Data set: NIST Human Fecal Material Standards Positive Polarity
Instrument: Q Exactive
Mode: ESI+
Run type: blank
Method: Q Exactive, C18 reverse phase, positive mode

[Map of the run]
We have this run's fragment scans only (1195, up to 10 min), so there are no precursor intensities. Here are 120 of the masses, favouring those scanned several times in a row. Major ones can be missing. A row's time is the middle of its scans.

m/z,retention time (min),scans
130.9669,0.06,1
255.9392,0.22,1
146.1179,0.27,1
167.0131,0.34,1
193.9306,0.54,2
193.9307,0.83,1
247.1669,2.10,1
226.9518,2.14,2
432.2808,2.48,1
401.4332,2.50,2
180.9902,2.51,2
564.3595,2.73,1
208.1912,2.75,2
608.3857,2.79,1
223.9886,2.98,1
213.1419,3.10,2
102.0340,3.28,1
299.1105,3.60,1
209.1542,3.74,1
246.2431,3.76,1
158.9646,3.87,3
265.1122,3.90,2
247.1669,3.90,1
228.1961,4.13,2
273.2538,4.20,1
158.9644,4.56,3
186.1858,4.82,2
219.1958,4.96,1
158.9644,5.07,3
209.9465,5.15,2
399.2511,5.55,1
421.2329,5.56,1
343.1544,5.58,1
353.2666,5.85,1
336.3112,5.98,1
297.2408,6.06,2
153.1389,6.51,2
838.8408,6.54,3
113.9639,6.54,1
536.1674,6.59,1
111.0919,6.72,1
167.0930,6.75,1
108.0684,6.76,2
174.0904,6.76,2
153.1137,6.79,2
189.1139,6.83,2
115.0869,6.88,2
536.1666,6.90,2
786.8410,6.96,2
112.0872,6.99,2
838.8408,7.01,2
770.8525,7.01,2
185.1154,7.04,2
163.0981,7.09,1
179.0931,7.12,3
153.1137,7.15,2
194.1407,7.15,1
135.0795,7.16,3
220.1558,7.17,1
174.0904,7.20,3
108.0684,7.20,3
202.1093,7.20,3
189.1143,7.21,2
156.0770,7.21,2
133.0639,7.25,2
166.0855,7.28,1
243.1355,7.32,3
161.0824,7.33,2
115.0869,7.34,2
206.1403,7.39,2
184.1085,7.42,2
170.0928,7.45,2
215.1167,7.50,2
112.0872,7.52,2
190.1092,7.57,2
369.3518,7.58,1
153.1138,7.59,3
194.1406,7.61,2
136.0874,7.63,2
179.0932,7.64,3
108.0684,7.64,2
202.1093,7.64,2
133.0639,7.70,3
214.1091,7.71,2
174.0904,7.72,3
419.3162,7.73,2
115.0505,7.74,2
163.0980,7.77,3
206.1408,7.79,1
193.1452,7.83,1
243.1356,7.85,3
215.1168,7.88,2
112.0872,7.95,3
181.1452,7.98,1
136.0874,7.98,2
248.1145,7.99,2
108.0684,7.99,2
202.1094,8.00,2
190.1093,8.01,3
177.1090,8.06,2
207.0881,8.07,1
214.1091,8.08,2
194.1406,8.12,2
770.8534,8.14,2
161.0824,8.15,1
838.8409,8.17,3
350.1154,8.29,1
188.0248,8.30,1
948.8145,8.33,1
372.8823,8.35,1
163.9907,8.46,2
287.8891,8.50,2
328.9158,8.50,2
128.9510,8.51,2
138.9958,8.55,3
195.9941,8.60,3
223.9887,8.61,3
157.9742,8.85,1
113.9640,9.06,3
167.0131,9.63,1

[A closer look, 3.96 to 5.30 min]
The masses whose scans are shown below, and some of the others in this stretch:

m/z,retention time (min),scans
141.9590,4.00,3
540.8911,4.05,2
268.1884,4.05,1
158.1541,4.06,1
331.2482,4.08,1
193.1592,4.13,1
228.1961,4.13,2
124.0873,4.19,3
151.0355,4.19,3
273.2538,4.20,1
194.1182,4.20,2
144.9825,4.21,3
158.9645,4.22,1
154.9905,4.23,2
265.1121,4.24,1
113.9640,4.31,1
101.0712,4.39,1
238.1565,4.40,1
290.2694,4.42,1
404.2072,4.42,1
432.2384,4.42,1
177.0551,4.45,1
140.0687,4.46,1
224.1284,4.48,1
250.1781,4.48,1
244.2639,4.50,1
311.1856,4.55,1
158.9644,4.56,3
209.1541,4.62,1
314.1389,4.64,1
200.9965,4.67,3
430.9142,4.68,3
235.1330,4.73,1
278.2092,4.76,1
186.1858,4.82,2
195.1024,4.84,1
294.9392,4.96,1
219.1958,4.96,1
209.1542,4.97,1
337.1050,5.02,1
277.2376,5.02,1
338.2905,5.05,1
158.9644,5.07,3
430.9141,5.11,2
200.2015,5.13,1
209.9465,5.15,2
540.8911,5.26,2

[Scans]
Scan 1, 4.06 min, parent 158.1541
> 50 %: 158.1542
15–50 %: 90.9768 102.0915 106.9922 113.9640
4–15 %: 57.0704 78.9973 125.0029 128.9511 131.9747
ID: Composition C9H20NO+; not identified further. This scan alone may not settle the call.

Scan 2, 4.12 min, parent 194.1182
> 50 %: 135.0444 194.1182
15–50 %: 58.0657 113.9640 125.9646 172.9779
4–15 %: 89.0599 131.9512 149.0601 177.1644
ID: C11H16NO2+; most likely C11H15NO2 as [M+H]+. No structure assigned.

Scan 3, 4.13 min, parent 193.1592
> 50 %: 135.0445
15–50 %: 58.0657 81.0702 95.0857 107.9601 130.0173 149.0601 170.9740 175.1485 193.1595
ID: Composition C13H21O+; not identified further. This scan alone may not settle the call. Some main peaks are unassigned, so the spectrum may be mixed.

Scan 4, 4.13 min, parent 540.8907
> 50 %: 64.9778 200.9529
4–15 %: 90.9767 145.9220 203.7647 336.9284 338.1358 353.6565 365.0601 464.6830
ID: Likely inorganic or metal-containing ion.

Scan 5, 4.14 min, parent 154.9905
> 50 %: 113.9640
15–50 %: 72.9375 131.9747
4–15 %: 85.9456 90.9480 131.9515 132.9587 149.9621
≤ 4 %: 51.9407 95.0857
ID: Likely inorganic or metal-containing ion.

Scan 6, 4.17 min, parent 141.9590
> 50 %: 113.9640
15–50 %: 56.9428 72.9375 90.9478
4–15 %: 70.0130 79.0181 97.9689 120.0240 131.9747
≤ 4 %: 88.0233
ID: Likely inorganic or metal-containing ion.

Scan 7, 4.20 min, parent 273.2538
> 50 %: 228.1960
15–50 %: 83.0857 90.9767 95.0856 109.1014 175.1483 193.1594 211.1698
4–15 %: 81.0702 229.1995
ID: Best ion formula, uncertain: C15H33N2O2+. This scan alone may not settle the call.
Peaks: 228.1960: C13H26NO2+ loss of C2H7N; 109.1014: C8H13+; 95.0856: C7H11+; 83.0857: C6H11+; 81.0702: C6H9+

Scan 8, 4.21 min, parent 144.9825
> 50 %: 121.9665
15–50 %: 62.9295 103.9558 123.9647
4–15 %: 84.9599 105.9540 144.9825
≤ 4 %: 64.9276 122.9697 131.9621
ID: Likely inorganic or metal-containing ion.

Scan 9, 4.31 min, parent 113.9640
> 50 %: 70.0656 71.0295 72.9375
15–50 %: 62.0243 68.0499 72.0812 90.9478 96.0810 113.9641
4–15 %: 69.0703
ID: Probably not a sample metabolite as such: iron adduct ion, FeC2H4NO+. This scan alone may not settle the call.

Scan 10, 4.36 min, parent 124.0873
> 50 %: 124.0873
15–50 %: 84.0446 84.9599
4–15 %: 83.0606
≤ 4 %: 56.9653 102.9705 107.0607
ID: Best ion formula, uncertain: C6H10N3+. This spectrum alone may not be enough to confirm it.

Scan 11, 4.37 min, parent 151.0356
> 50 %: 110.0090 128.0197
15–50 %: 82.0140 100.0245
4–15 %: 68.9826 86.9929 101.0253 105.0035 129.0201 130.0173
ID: Probably not a sample metabolite as such: magnesium adduct ion, MgC5H7N2O2+.

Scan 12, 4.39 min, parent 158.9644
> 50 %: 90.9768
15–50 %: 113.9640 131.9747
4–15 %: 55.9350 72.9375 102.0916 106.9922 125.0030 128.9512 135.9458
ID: Likely salt cluster ion.

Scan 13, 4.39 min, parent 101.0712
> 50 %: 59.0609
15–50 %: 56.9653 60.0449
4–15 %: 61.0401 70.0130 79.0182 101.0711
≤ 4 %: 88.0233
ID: C4H9N2O+; most likely C4H8N2O as [M+H]+. No structure assigned.
Peaks: 101.0711: C4H9N2O+ (precursor); 60.0449: C2H6NO+ loss of C2H3N; 59.0609: C2H7N2+ loss of C2H2O
Structure candidates for C4H8N2O [M+H]+, most likely first: N-(1-aminoethenyl)acetamide, C=C(N)NC(C)=O, p=0.19; N-(methyliminomethyl)acetamide, CN=CNC(C)=O, p=0.07; none of these, p=0.74

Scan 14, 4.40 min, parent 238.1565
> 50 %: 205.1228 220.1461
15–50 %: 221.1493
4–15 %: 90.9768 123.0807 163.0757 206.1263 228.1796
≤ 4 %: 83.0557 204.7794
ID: Losses from the precursor: H2O to 220.1461. Small ions: 123.0807 C8H11O+. Formula candidates: C10H25NO3P+, score 0.81. Top candidate: [M+H]+ of C10H24NO3P. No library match.

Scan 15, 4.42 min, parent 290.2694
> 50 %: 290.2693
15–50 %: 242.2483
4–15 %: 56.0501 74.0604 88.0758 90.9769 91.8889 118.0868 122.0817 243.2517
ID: C16H36NO3+; most likely C16H35NO3 as [M+H]+. No structure assigned. Class: Organonitrogen compounds.
Peaks: 290.2693: C16H36NO3+ (precursor); 242.2483: C15H32NO+ loss of CH4O2; 122.0817: C4H12NO3+; 118.0868: C5H12NO2+; 88.0758: C4H10NO+; 74.0604: C3H8NO+; 56.0501: C3H6N+
Structure candidates for C16H35NO3 [M+H]+, most likely first: N,N-bis(2-hydroxyethyl)dodecan-1-amine oxide, CCCCCCCCCCCC[N+]([O-])(CCO)CCO, p=0.49; none of these, p=0.51

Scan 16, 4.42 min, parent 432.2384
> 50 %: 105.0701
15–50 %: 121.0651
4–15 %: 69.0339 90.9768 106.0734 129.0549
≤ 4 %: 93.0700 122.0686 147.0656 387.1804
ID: Best ion formula, uncertain: C24H34NO6+.
Peaks: 129.0549: C6H9O3+; 121.0651: C8H9O+; 105.0701: C8H9+; 69.0339: C4H5O+

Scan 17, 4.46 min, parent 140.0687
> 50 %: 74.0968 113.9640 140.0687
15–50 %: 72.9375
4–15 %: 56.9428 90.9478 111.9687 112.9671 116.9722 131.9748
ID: Likely inorganic or metal-containing ion. This scan alone may not settle the call.

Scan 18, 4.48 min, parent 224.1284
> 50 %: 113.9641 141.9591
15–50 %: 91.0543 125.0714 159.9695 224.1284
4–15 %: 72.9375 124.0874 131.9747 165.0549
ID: Best ion formula, uncertain: C12H18NO3+. This spectrum alone may not be enough to confirm it. Some main peaks are unassigned, so the spectrum may be mixed.

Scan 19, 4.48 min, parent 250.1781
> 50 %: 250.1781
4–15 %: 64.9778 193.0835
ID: Composition C13H25NNaO2+; not identified further. Another ion of the same compound would help confirm this.

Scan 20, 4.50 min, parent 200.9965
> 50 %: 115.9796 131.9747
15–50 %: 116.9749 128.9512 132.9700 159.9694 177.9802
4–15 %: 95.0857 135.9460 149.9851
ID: Likely inorganic or metal-containing ion.

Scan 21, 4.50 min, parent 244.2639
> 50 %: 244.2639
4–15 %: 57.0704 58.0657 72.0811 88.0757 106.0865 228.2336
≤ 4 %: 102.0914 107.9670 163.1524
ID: C15H34NO+; most likely C15H33NO as [M+H]+. No structure assigned. Class: Organonitrogen compounds.
Peaks: 244.2639: C15H34NO+ (precursor); 228.2336: C14H30NO+ loss of CH4; 102.0914: C5H12NO+; 88.0757: C4H10NO+; 72.0811: C4H10N+; 58.0657: C3H8N+; 57.0704: C4H9+
Structure candidates for C15H33NO [M+H]+, most likely first: laurixamine, CCCCCCCCCCCCOCCCN, p=0.13; 3-(dihexylamino)propan-1-ol, CCCCCCN(CCCO)CCCCCC, p=0.06; none of these, p=0.81

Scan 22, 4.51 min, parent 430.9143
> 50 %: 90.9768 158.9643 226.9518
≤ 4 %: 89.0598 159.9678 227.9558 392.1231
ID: Likely salt cluster ion.

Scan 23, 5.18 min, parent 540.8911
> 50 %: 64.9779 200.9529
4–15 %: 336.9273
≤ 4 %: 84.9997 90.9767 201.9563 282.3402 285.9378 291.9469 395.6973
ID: Likely inorganic or metal-containing ion.

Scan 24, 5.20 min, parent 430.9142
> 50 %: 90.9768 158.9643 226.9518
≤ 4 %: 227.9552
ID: Likely salt cluster ion.

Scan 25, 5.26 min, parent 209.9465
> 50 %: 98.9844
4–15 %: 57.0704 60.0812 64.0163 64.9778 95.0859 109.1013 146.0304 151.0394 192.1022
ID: No confident formula. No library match.

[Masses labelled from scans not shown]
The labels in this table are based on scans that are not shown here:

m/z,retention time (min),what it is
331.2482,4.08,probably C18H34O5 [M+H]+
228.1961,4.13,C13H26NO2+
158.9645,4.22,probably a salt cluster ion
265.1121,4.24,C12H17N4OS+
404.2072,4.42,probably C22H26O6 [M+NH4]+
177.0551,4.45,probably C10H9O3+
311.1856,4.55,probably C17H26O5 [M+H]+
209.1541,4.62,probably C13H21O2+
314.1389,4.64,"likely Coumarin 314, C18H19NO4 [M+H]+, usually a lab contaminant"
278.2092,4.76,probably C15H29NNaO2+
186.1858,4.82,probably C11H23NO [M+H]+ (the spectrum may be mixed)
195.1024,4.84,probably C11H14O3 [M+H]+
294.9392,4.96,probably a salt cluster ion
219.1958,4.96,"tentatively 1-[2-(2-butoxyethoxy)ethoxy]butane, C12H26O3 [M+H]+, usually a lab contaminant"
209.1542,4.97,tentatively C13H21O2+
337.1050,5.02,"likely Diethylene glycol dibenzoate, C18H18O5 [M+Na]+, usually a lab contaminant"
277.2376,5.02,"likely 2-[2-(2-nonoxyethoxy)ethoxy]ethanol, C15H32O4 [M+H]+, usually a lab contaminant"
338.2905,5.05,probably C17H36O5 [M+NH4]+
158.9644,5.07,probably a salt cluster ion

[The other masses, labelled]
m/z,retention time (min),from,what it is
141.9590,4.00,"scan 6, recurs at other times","probably an inorganic or metal-containing ion (perhaps background, or a peak's tail)"
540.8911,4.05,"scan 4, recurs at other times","probably an inorganic or metal-containing ion (perhaps background, or a peak's tail)"
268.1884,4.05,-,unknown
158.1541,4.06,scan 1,probably C9H20NO+
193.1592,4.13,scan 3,probably C13H21O+ (the spectrum may be mixed)
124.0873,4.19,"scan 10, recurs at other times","tentatively C6H10N3+ (perhaps background, or a peak's tail)"
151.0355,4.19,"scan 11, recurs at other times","probably a magnesium adduct ion (perhaps background, or a peak's tail)"
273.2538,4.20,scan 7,tentatively C15H33N2O2+
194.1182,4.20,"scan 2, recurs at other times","probably C11H15NO2 [M+H]+ (perhaps background, or a peak's tail)"
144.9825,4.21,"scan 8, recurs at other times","probably an inorganic or metal-containing ion (perhaps background, or a peak's tail)"
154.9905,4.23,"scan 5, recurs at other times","probably an inorganic or metal-containing ion (perhaps background, or a peak's tail)"
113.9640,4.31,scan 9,probably an iron adduct ion
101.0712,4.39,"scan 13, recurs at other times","probably C4H8N2O [M+H]+ (perhaps background, or a peak's tail)"
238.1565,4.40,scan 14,unknown
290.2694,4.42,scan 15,probably C16H35NO3 [M+H]+
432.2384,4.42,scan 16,tentatively C24H34NO6+
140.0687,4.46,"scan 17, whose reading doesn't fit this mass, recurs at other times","unknown (perhaps background, or a peak's tail)"
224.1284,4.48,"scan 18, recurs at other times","tentatively C12H18NO3+ (the spectrum may be mixed) (perhaps background, or a peak's tail)"
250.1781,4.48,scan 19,probably C13H25NNaO2+
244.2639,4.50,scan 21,probably C15H33NO [M+H]+
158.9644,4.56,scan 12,probably a salt cluster ion
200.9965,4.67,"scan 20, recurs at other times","probably an inorganic or metal-containing ion (perhaps background, or a peak's tail)"
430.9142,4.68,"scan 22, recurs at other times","probably a salt cluster ion (perhaps background, or a peak's tail)"
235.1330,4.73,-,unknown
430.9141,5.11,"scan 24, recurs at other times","probably a salt cluster ion (perhaps background, or a peak's tail)"
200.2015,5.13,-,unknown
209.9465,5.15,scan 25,unknown
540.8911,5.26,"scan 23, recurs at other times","probably an inorganic or metal-containing ion (perhaps background, or a peak's tail)"